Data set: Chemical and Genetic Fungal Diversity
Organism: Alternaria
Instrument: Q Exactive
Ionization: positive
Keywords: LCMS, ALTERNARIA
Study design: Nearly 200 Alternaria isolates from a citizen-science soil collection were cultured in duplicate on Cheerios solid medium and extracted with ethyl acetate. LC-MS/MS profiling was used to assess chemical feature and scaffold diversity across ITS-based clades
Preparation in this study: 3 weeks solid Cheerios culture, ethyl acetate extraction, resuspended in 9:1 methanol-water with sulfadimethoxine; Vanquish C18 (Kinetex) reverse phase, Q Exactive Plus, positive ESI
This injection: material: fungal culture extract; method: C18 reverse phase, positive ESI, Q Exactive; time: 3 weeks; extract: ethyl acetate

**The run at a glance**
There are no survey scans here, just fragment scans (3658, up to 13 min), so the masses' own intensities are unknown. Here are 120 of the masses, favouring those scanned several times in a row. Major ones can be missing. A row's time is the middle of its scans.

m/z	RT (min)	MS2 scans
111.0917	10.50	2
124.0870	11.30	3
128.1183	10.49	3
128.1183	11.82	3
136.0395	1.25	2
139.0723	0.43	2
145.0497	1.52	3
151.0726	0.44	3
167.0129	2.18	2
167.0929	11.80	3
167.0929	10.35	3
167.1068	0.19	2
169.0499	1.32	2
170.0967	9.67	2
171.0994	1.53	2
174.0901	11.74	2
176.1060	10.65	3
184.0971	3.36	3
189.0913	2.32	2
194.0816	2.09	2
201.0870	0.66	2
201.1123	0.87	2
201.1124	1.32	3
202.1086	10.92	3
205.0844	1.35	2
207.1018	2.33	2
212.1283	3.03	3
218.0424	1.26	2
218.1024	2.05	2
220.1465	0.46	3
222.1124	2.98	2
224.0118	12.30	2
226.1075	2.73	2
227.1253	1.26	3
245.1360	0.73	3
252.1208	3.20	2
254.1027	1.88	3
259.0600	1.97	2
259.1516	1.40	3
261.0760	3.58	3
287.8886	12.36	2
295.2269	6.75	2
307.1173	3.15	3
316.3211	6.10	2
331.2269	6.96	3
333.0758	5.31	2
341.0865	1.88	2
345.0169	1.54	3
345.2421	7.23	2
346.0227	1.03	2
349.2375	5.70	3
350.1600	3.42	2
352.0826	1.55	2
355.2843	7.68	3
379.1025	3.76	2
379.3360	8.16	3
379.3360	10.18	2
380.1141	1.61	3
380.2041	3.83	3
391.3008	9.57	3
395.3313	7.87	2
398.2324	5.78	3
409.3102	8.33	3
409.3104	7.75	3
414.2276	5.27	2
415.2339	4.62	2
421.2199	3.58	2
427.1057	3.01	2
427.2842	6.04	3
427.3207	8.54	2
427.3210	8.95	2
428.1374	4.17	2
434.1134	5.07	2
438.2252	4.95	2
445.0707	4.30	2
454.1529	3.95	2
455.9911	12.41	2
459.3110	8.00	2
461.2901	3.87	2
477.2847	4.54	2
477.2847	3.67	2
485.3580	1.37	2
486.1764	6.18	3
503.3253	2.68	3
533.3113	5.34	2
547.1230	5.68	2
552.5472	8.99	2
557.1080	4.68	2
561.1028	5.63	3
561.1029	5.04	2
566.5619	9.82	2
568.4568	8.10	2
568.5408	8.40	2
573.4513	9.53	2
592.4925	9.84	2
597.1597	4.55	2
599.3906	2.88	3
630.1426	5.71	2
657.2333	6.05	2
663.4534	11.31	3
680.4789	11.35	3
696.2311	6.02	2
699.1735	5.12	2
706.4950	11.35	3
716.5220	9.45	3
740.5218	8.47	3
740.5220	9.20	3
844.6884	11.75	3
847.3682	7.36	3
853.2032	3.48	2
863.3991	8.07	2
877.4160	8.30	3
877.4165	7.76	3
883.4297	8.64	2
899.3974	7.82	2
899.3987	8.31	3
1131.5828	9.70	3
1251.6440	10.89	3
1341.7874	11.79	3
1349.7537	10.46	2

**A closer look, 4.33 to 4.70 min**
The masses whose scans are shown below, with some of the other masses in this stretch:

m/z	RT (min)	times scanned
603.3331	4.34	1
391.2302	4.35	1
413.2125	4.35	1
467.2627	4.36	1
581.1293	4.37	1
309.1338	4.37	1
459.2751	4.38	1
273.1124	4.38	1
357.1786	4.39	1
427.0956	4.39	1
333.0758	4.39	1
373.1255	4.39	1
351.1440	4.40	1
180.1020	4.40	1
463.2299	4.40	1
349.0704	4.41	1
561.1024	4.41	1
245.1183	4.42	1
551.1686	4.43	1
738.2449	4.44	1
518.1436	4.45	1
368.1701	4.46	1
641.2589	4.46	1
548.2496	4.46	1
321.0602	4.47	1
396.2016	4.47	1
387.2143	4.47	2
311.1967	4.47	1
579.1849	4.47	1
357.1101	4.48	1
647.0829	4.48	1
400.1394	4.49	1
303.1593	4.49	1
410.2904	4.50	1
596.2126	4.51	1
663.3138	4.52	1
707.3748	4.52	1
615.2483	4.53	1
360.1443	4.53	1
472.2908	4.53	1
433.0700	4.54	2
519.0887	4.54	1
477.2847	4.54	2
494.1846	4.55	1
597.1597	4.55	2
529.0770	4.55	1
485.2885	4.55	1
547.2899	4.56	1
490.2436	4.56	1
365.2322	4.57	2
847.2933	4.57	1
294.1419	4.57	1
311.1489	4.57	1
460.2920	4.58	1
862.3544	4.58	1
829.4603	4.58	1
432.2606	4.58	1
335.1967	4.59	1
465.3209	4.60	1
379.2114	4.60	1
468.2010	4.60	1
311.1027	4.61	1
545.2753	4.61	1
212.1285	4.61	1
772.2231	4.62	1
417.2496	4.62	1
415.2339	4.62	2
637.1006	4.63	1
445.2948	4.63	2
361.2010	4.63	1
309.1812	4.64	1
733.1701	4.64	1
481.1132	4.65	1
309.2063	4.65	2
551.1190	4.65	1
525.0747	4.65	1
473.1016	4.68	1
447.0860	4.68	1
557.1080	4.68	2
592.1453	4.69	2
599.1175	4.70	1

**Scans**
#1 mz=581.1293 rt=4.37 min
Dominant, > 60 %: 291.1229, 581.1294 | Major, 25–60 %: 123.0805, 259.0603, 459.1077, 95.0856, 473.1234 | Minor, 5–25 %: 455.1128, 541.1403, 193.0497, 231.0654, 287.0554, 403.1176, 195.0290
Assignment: Best ion formula, uncertain: C29H25O13+. Estimated probability 0.58.
Peak assignments:
- 95.0856 C7H11+
- 123.0805 C8H11O+
- 193.0497 C10H9O4+
- 195.0290 C9H7O5+
- 231.0654 C13H11O4+
- 259.0603 C14H11O5+
- 287.0554 C15H11O6+
- 403.1176 C24H19O6+
- 455.1128 C27H19O7+
- 459.1077 C26H19O8+
- 473.1234 C27H21O8+
- 581.1294 precursor

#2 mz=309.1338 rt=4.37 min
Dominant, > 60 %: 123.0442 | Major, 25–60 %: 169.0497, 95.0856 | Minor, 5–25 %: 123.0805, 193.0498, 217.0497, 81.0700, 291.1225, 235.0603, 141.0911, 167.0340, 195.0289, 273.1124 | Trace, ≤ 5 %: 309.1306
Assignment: Tentatively 11-Hydroxycurvularin, CC1CCCC(O)CC(=O)c2c(O)cc(O)cc2CC(=O)O1 or a related isomer (C16H20O6, [M+H]+). Estimated probability 0.67.
Chance of each structure for C16H20O6 [M+H]+:
- 11-Hydroxycurvularin, CC1CCCC(O)CC(=O)c2c(O)cc(O)cc2CC(=O)O1: 43%
- Sumalactone D, CC(O)C1CCCCC(=O)c2c(O)cc(O)cc2CC(=O)O1: 4%
- Curvulone C, CC1CCCC(CC(=O)c2c(O)cc(O)cc2CC(=O)O)O1: 3%
- something else: 50%
Peak assignments:
- 81.0700 C6H9+
- 95.0856 C7H11+
- 123.0442 C7H7O2+
- 123.0805 C8H11O+
- 141.0911 C8H13O2+
- 167.0340 C8H7O4+
- 169.0497 C8H9O4+
- 193.0498 C10H9O4+
- 195.0289 C9H7O5+
- 235.0603 C12H11O5+
- 273.1124 C16H17O4+
- 291.1225 C16H19O5+
- 309.1306 precursor

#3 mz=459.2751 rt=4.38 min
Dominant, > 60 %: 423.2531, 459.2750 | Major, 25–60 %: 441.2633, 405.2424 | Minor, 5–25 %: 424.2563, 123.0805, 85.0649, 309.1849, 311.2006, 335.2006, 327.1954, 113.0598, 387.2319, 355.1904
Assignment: Likely formula C27H38O6 ([M+H]+, ion C27H39O6+). Estimated probability 0.72. Class: Steroids and steroid derivatives.
Peak assignments:
- 85.0649 C5H9O+
- 113.0598 C6H9O2+
- 123.0805 C8H11O+
- 309.1849 C21H25O2+
- 311.2006 C21H27O2+
- 327.1954 C21H27O3+
- 355.1904 C22H27O4+
- 387.2319 C27H31O2+
- 405.2424 C27H33O3+
- 423.2531 C27H35O4+
- 441.2633 C27H37O5+
- 459.2750 precursor

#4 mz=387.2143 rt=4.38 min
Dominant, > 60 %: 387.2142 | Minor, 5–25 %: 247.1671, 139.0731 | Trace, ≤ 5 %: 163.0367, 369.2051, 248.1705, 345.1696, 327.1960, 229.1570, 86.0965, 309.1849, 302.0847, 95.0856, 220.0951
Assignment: Likely formula C21H32O5 ([M+Na]+, ion C21H32NaO5+). Estimated probability 0.85.
Peak assignments:
- 139.0731 C6H12NaO2+
- 163.0367 C7H8NaO3+
- 229.1570 C14H22NaO+
- 247.1671 C14H24NaO2+
- 309.1849 C21H25O2+
- 327.1960 C21H27O3+
- 369.2051 C21H30NaO4+
- 387.2142 precursor

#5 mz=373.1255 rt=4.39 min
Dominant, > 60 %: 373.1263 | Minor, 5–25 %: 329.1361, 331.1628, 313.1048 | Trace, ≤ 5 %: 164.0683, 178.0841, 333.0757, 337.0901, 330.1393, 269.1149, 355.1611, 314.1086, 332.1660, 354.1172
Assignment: Likely formula C18H22O7 ([M+Na]+, ion C18H22NaO7+). Estimated probability 0.95.
Peak assignments:
- 269.1149 C15H18NaO3+
- 313.1048 C16H18NaO5+
- 329.1361 C17H22NaO5+
- 373.1263 precursor

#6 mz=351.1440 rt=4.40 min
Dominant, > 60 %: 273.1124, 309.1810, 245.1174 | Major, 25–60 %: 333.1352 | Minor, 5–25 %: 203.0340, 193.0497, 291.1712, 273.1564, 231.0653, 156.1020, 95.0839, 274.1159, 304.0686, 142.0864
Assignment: Appears at about the same time as scan 5, and the two masses fit one molecule, C18H22O7, as [M+Na]+ there and [M+H]+ here. That would make the ion C18H23O7+.
Chance of each structure for C18H22O7 [M+H]+:
- Alterchromanone A, CC(=O)OC(C)CCCC1CC(=O)c2c(CC(=O)O)cc(O)cc2O1: 9%
- CC(=O)OC1CCCC(C)OC(=O)Cc2cc(O)cc(O)c2C(=O)C1 (in silico): 7%
- something else: 84%
Peak assignments:
- 193.0497 C10H9O4+
- 203.0340 C11H7O4+
- 231.0653 C13H11O4+
- 245.1174 C15H17O3+
- 273.1124 C16H17O4+

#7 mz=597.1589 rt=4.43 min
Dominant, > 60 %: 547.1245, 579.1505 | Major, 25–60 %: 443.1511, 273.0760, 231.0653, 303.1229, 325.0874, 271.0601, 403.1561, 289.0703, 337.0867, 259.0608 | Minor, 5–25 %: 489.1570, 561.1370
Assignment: Likely formula C30H28O13 ([M+H]+, ion C30H29O13+). Estimated probability 0.88.
Peak assignments:
- 231.0653 C13H11O4+
- 259.0608 C14H11O5+
- 271.0601 C15H11O5+
- 273.0760 C15H13O5+
- 289.0703 C15H13O6+
- 303.1229 C17H19O5+
- 337.0867 C23H13O3+
- 547.1245 C29H23O11+
- 579.1505 C30H27O12+

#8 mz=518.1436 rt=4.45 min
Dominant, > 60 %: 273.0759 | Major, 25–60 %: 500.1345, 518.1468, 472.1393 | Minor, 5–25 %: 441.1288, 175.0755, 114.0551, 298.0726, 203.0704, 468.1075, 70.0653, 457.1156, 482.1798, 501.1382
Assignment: Neutral losses: H2O to 500.1345, CH2O2 to 472.1393. Fragments with one fitting formula: 114.0551 C5H8NO2+, 70.0653 C4H8N+.

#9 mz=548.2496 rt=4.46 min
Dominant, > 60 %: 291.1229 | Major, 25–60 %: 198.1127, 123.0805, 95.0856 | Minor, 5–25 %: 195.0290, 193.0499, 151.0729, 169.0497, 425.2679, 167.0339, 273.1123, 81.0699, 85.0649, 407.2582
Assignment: Best ion formula, uncertain: C28H38NO10+. Estimated probability 0.62.
Peak assignments:
- 81.0699 C6H9+
- 85.0649 C5H9O+
- 95.0856 C7H11+
- 123.0805 C8H11O+
- 167.0339 C8H7O4+
- 169.0497 C8H9O4+
- 193.0499 C10H9O4+
- 195.0290 C9H7O5+
- 198.1127 C10H16NO3+
- 273.1123 C16H17O4+
- 291.1229 C16H19O5+
- 407.2582 C27H35O3+

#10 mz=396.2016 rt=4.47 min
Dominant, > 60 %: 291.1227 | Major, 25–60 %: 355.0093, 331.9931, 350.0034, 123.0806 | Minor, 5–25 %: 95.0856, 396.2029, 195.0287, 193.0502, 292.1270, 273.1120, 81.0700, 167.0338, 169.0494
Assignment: Likely formula C20H26O7 ([M+NH4]+, ion C20H30NO7+). Estimated probability 0.99.
Peak assignments:
- 81.0700 C6H9+
- 95.0856 C7H11+
- 123.0806 C8H11O+
- 167.0338 C8H7O4+
- 169.0494 C8H9O4+
- 193.0502 C10H9O4+
- 195.0287 C9H7O5+
- 291.1227 C16H19O5+
- 396.2029 precursor

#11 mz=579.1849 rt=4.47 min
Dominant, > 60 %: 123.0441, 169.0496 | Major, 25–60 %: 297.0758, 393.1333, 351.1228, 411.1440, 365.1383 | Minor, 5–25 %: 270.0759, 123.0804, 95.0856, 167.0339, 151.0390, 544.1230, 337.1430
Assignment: Best ion formula, uncertain: C31H31O11+. Estimated probability 0.78.
Peak assignments:
- 95.0856 C7H11+
- 123.0441 C7H7O2+
- 123.0804 C8H11O+
- 151.0390 C8H7O3+
- 167.0339 C8H7O4+
- 169.0496 C8H9O4+
- 297.0758 C17H13O5+
- 337.1430 C21H21O4+
- 351.1228 C21H19O5+
- 365.1383 C22H21O5+
- 393.1333 C23H21O6+
- 411.1440 C23H23O7+

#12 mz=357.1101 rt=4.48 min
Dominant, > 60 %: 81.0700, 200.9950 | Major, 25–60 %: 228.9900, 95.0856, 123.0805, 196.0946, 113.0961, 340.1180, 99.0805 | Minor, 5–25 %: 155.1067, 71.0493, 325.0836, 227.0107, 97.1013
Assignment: Likely formula C17H21ClO6 ([M+H]+, ion C17H22ClO6+). Estimated probability 0.99.
Chance of each structure for C17H21ClO6 [M+H]+:
- COC1CCCC(C)OC(=O)Cc2c(Cl)c(O)cc(O)c2C(=O)C1 (in silico): 19%
- COC1CCCC(C)OC(=O)c2c(O)cc(O)c(Cl)c2CC(=O)C1 (in silico): 4%
- something else: 77%
Peak assignments:
- 71.0493 C4H7O+
- 81.0700 C6H9+
- 95.0856 C7H11+
- 97.1013 C7H13+
- 99.0805 C6H11O+
- 113.0961 C7H13O+
- 123.0805 C8H11O+
- 155.1067 C9H15O2+
- 200.9950 C8H6ClO4+
- 227.0107 C10H8ClO4+
- 228.9900 C9H6ClO5+
- 325.0836 C16H18ClO5+

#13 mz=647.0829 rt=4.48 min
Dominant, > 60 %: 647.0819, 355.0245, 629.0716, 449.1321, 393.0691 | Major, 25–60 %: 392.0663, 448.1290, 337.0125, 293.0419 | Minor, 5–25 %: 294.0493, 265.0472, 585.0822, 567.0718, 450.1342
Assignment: Neutral losses: H2O to 629.0716.

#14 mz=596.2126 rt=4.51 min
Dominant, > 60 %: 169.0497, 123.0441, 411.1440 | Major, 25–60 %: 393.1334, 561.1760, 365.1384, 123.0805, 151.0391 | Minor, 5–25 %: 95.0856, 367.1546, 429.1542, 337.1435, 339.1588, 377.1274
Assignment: Best ion formula, uncertain: C31H34NO11+. Estimated probability 0.60.
Peak assignments:
- 95.0856 C7H11+
- 123.0441 C7H7O2+
- 123.0805 C8H11O+
- 151.0391 C8H7O3+
- 169.0497 C8H9O4+
- 337.1435 C21H21O4+
- 339.1588 C21H23O4+
- 365.1384 C22H21O5+
- 367.1546 C22H23O5+
- 377.1274 C22H19NO5+•
- 393.1334 C23H21O6+
- 411.1440 C23H23O7+
- 429.1542 C23H25O8+
- 561.1760 C31H29O10+

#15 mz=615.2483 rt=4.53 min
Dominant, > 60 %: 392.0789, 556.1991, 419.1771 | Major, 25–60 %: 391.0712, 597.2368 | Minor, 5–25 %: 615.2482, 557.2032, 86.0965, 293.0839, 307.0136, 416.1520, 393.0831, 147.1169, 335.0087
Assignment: C36H34F3N2O4+ fits the precursor's mass; [M+H]+ of C36H33F3N2O4. Structure not assigned.
Peak assignments:
- 86.0965 C5H12N+
- 147.1169 C11H15+
- 556.1991 C33H27F3N2O3+•
- 597.2368 C36H32F3N2O3+
- 615.2482 precursor

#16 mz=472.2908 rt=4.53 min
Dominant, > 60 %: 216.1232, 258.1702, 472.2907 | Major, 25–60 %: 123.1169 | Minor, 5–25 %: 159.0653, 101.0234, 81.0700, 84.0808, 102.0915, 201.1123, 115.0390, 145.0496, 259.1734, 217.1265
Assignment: Best ion formula, uncertain: C24H42NO8+. A better scan would help confirm this. Estimated probability 0.78.
Peak assignments:
- 81.0700 C6H9+
- 84.0808 C5H10N+
- 101.0234 C4H5O3+
- 102.0915 C5H12NO+
- 115.0390 C5H7O3+
- 123.1169 C9H15+
- 145.0496 C6H9O4+
- 159.0653 C7H11O4+
- 201.1123 C10H17O4+
- 216.1232 C10H18NO4+
- 258.1702 C13H24NO4+
- 472.2907 precursor

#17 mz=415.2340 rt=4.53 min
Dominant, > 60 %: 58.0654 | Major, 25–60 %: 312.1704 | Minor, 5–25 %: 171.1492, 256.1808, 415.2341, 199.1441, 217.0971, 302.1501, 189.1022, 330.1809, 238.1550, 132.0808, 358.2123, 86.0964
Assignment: [M+H]+ of Tentoxin (C22H30N4O4); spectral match. C(=C1C(=O)NCC(=O)N(C)C(C)C(=O)NC(CC(C)C)C(=O)N1C)c1ccccc1 No standard was run, so an isomer is possible. Compound class: Organic acids and derivatives > Carboxylic acids and derivatives.
Peak assignments:
- 58.0654 C3H8N+
- 86.0964 C5H12N+
- 132.0808 C9H10N+
- 171.1492 C9H19N2O+
- 189.1022 C11H13N2O+
- 199.1441 C10H19N2O2+
- 217.0971 C12H13N2O2+
- 238.1550 C12H20N3O2+
- 256.1808 C16H22N3+
- 302.1501 C16H20N3O3+
- 312.1704 C18H22N3O2+
- 330.1809 C18H24N3O3+
- 358.2123 C20H28N3O3+
- 415.2341 precursor

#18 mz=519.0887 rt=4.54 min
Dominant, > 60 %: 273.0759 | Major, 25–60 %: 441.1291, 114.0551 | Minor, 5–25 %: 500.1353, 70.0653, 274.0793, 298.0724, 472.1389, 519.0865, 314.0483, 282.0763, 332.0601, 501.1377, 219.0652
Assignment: Fragments with one fitting formula: 114.0551 C5H8NO2+, 70.0653 C4H8N+. Often a marker: 70.0653 (proline immonium); isomers are possible. Candidate ion formulas, none certain: C23H23N2O8S2+, score 0.13.

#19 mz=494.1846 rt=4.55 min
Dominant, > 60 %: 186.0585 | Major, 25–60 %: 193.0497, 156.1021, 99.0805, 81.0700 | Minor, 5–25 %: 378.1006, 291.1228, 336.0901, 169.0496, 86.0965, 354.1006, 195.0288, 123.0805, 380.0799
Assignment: Best ion formula, uncertain: C24H32NO8S+. Estimated probability 0.84.
Peak assignments:
- 81.0700 C6H9+
- 86.0965 C5H12N+
- 99.0805 C6H11O+
- 123.0805 C8H11O+
- 156.1021 C8H14NO2+
- 169.0496 C8H9O4+
- 186.0585 C8H12NO2S+
- 193.0497 C10H9O4+
- 195.0288 C9H7O5+
- 291.1228 C16H19O5+
- 336.0901 C16H18NO5S+
- 354.1006 C16H20NO6S+
- 378.1006 C18H20NO6S+
- 380.0799 C17H18NO7S+

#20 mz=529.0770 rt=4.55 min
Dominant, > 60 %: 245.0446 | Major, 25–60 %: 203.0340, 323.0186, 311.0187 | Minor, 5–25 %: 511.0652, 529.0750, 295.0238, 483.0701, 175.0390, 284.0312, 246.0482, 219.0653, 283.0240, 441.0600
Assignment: Likely formula C28H16O11 ([M+H]+, ion C28H17O11+). Estimated probability 0.98.
Peak assignments:
- 175.0390 C10H7O3+
- 203.0340 C11H7O4+
- 245.0446 C13H9O5+
- 441.0600 C25H13O8+
- 483.0701 C27H15O9+
- 511.0652 C28H15O10+
- 529.0750 precursor

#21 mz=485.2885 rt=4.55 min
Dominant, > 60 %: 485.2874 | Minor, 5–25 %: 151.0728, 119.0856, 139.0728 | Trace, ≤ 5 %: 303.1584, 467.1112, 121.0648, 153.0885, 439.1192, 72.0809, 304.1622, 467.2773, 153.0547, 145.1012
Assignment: Best ion formula, uncertain: C22H46O9P+. This spectrum alone may not be enough to confirm it.

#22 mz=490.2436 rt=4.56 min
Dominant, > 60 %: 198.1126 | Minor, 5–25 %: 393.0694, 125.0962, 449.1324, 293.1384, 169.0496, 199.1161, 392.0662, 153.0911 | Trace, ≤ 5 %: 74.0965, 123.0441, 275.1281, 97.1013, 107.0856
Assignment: Likely formula C26H35NO8 ([M+H]+, ion C26H36NO8+). Estimated probability 0.76.
Peak assignments:
- 74.0965 C4H12N+
- 97.1013 C7H13+
- 123.0441 C7H7O2+
- 125.0962 C8H13O+
- 153.0911 C9H13O2+
- 169.0496 C8H9O4+
- 198.1126 C10H16NO3+
- 275.1281 C16H19O4+
- 293.1384 C16H21O5+

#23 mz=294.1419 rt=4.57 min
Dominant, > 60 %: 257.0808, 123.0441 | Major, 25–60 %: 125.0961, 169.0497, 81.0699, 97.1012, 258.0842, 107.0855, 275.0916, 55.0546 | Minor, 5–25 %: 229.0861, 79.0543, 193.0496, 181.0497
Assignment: Best ion formula, uncertain: C16H21O5+. The selected precursor is its M+1 isotope peak. Estimated probability 0.70.

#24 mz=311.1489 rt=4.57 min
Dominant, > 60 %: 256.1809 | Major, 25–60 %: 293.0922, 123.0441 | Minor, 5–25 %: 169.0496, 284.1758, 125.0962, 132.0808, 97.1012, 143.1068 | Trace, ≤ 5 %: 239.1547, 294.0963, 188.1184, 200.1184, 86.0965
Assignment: Best ion formula, uncertain: C16H23O6+. Some main peaks are unassigned, so the spectrum may be mixed.

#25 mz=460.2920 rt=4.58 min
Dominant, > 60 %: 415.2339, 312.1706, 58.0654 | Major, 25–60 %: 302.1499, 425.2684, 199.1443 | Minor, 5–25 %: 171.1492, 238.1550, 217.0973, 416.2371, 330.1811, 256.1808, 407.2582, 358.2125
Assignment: Neutral losses: C2H7N to 415.2339. Fragments with one fitting formula: 171.1492 C9H19N2O+, 58.0654 C3H8N+. Candidate ion formulas, none certain: C24H38N5O4+, score 0.15.

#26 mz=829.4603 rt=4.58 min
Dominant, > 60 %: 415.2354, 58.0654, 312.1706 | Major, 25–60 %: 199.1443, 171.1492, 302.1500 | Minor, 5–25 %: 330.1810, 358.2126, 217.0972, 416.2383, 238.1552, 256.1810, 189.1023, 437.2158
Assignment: Appears at about the same time as scan 17, and the two masses fit one molecule, C22H30N4O4, as [M+H]+ there and [2M+H]+ here. That would make the ion C44H61N8O8+.
Peak assignments:
- 58.0654 C3H8N+
- 171.1492 C9H19N2O+
- 189.1023 C11H13N2O+
- 199.1443 C10H19N2O2+
- 217.0972 C12H13N2O2+
- 238.1552 C12H20N3O2+
- 256.1810 C16H22N3+
- 302.1500 C16H20N3O3+
- 312.1706 C18H22N3O2+
- 330.1810 C18H24N3O3+
- 358.2126 C20H28N3O3+

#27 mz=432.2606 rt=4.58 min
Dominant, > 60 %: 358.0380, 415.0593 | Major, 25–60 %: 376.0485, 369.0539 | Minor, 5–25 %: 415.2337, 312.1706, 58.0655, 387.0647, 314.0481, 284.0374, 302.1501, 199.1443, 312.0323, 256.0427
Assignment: Appears at about the same time as scan 17, and the two masses fit one molecule, C22H30N4O4, as [M+H]+ there and [M+NH4]+ here. So this ion is probably C22H34N5O4+.

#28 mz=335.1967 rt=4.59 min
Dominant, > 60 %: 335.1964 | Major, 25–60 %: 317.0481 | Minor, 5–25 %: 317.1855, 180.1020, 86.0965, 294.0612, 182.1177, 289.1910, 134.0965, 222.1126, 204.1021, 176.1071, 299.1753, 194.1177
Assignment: Likely formula C18H26N2O4 ([M+H]+, ion C18H27N2O4+). Estimated probability 0.93. Class: Carboxylic acids and derivatives. A better scan would help confirm this.
Chance of each structure for C18H26N2O4 [M+H]+:
- Simplicilliumtide H, CCC(C)C(NC(C)=O)C(=O)N(C)C(Cc1ccccc1)C(=O)O: 22%
- CC(=O)NC(CC(C)C)C(=O)N(C)C(Cc1ccccc1)C(=O)O (in silico): 6%
- something else: 72%
Peak assignments:
- 86.0965 C5H12N+
- 134.0965 C9H12N+
- 176.1071 C11H14NO+
- 180.1020 C10H14NO2+
- 182.1177 C10H16NO2+
- 194.1177 C11H16NO2+
- 204.1021 C12H14NO2+
- 222.1126 C12H16NO3+
- 289.1910 C17H25N2O2+
- 299.1753 C18H23N2O2+
- 317.1855 C18H25N2O3+
- 335.1964 precursor

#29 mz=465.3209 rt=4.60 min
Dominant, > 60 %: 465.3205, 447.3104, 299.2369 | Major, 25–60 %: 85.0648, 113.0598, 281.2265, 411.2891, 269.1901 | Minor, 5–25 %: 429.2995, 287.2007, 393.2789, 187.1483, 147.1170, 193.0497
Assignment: Likely formula C27H44O6 ([M+H]+, ion C27H45O6+). Estimated probability 0.87.
Peak assignments:
- 85.0648 C5H9O+
- 113.0598 C6H9O2+
- 147.1170 C11H15+
- 187.1483 C14H19+
- 193.0497 C10H9O4+
- 287.2007 C19H27O2+
- 299.2369 C21H31O+
- 393.2789 C27H37O2+
- 411.2891 C27H39O3+
- 429.2995 C27H41O4+
- 447.3104 C27H43O5+
- 465.3205 precursor

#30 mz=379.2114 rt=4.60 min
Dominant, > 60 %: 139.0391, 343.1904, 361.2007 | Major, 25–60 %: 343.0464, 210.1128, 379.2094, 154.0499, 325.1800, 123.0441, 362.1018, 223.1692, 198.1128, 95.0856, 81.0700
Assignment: Neutral losses: H2O to 361.2007, 2 H2O to 343.1904, 3 H2O to 325.1800. Fragments with one fitting formula: 154.0499 C7H8NO3+, 139.0391 C7H7O3+, 123.0441 C7H7O2+, 95.0856 C7H11+, 81.0700 C6H9+.

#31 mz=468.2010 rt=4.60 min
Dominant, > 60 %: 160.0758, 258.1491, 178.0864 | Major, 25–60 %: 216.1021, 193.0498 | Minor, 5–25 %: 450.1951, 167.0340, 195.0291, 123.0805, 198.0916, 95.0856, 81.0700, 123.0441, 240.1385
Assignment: Likely formula C26H29NO7 ([M+H]+, ion C26H30NO7+). Estimated probability 0.83.
Peak assignments:
- 81.0700 C6H9+
- 95.0856 C7H11+
- 123.0441 C7H7O2+
- 123.0805 C8H11O+
- 160.0758 C10H10NO+
- 167.0340 C8H7O4+
- 178.0864 C10H12NO2+
- 193.0498 C10H9O4+
- 195.0291 C9H7O5+
- 198.0916 C13H12NO+
- 216.1021 C13H14NO2+
- 240.1385 C16H18NO+
- 258.1491 C16H20NO2+

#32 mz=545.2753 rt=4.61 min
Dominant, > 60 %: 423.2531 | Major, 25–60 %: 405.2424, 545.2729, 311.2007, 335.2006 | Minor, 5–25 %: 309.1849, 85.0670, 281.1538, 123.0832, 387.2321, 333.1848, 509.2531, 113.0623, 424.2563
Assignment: Composition C30H41O9+; not identified further. Estimated probability 0.95.
Peak assignments:
- 281.1538 C19H21O2+
- 309.1849 C21H25O2+
- 311.2007 C21H27O2+
- 333.1848 C23H25O2+
- 335.2006 C23H27O2+
- 387.2321 C27H31O2+
- 405.2424 C27H33O3+
- 423.2531 C27H35O4+
- 509.2531 C30H37O7+
- 545.2729 precursor

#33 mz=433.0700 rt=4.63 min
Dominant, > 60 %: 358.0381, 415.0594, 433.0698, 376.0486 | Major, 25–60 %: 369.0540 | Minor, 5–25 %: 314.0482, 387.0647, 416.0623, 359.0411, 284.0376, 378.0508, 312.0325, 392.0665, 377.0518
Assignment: Likely formula C19H16N2O8S ([M+H]+, ion C19H17N2O8S+). A better scan would help confirm this. Estimated probability 0.71.
Peak assignments:
- 284.0376 C15H10NO3S+
- 312.0325 C16H10NO4S+
- 314.0482 C16H12NO4S+
- 358.0381 C17H12NO6S+
- 369.0540 C18H13N2O5S+
- 376.0486 C17H14NO7S+
- 387.0647 C18H15N2O6S+
- 415.0594 C19H15N2O7S+
- 433.0698 precursor

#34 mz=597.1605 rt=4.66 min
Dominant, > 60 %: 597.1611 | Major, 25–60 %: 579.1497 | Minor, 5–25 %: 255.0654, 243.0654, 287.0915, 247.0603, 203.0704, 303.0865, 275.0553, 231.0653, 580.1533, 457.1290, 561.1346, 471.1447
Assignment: Composition C30H29O13+; not identified further. Estimated probability 0.93.
Peak assignments:
- 203.0704 C12H11O3+
- 231.0653 C13H11O4+
- 243.0654 C14H11O4+
- 247.0603 C13H11O5+
- 255.0654 C15H11O4+
- 275.0553 C14H11O6+
- 287.0915 C16H15O5+
- 303.0865 C16H15O6+
- 457.1290 C27H21O7+
- 471.1447 C28H23O7+
- 579.1497 C30H27O12+
- 597.1611 precursor

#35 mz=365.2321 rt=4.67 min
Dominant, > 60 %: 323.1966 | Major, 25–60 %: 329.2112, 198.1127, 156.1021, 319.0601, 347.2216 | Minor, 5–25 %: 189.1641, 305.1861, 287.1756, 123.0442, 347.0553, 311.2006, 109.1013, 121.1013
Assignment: Likely formula C21H32O5 ([M+H]+, ion C21H33O5+). Some main peaks are unassigned, so the spectrum may be mixed.

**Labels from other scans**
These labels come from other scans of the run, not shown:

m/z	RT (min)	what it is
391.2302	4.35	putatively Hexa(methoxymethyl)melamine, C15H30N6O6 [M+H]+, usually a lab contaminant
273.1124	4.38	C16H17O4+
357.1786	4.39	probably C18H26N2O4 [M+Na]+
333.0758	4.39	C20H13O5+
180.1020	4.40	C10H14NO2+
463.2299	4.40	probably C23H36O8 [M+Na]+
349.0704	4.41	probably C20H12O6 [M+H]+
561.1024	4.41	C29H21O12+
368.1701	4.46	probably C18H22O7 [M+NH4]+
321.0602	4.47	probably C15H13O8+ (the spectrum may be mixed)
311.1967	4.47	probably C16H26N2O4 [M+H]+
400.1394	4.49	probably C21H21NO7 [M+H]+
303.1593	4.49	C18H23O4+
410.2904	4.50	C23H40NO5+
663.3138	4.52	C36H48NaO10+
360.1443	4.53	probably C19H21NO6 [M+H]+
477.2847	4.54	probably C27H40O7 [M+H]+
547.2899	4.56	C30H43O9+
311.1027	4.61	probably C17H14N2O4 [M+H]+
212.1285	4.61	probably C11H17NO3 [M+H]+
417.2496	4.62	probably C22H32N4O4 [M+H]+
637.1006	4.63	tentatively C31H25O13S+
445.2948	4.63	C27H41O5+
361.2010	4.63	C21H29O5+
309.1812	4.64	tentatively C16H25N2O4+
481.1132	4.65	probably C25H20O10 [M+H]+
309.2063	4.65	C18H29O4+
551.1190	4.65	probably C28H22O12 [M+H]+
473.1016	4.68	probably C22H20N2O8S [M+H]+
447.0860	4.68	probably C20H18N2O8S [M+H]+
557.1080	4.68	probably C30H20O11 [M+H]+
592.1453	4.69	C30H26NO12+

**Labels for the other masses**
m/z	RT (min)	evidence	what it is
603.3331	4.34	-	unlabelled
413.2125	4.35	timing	probably [M+Na]+ of the molecule that gives 391.2302 (putatively Hexa(methoxymethyl)melamine), usually a lab contaminant
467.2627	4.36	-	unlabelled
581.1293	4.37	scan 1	tentatively C29H25O13+
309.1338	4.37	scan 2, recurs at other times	tentatively 11-Hydroxycurvularin or an isomer, C16H20O6 [M+H]+ (perhaps background, or a peak's tail)
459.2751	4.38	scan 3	probably C27H38O6 [M+H]+
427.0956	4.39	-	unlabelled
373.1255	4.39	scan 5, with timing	probably [M+Na]+ of the molecule that gives 351.1440 (C18H22O7)
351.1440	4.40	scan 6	probably C18H22O7 [M+H]+
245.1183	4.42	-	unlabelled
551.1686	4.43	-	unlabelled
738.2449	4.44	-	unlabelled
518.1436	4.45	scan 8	unlabelled
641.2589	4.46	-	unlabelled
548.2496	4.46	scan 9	tentatively C28H38NO10+
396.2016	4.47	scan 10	probably C20H26O7 [M+NH4]+
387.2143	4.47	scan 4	probably C21H32O5 [M+Na]+
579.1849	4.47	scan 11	tentatively C31H31O11+
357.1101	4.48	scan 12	probably C17H21ClO6 [M+H]+
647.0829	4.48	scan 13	unlabelled
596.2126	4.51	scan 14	tentatively C31H34NO11+
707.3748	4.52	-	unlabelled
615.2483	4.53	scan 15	probably C36H33F3N2O4 [M+H]+
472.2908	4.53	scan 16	tentatively C24H42NO8+
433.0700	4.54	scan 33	probably C19H16N2O8S [M+H]+
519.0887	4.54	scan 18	unlabelled
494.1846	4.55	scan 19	tentatively C24H32NO8S+
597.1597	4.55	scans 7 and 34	probably C30H28O13 [M+H]+
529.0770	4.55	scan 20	probably C28H16O11 [M+H]+
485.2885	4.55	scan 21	tentatively C22H46O9P+
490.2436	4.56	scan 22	probably C26H35NO8 [M+H]+
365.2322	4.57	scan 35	probably C21H32O5 [M+H]+ (the spectrum may be mixed)
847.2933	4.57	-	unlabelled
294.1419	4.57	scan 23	perhaps an isotope peak of C16H21O5+
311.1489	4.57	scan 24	tentatively C16H23O6+ (the spectrum may be mixed)
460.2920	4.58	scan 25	unlabelled
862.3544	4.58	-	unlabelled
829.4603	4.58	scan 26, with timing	probably [2M+H]+ of the molecule that gives 415.2339 (putatively Tentoxin or an isomer)
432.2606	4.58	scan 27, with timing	probably [M+NH4]+ of the molecule that gives 415.2339 (putatively Tentoxin or an isomer)
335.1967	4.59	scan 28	probably C18H26N2O4 [M+H]+
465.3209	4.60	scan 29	probably C27H44O6 [M+H]+
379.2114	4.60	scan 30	unlabelled
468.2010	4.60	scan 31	probably C26H29NO7 [M+H]+
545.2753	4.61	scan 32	C30H41O9+
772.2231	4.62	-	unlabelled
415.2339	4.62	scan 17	putatively Tentoxin or an isomer, C22H30N4O4 [M+H]+
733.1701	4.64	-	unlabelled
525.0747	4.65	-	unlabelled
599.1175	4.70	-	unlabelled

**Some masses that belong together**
- At 4.35 min, 2 masses probably come from one molecule, putatively Hexa(methoxymethyl)melamine (C15H30N6O6), usually a lab contaminant: 391.2302 [M+H]+ and 413.2125 [M+Na]+.
- At 4.40 min, 2 masses probably come from one molecule, C18H22O7: 351.1440 [M+H]+ and 373.1255 [M+Na]+.
- At 4.62 min, 3 masses probably come from one molecule, putatively Tentoxin or an isomer (C22H30N4O4): 415.2339 [M+H]+, 432.2606 [M+NH4]+ and 829.4603 [2M+H]+.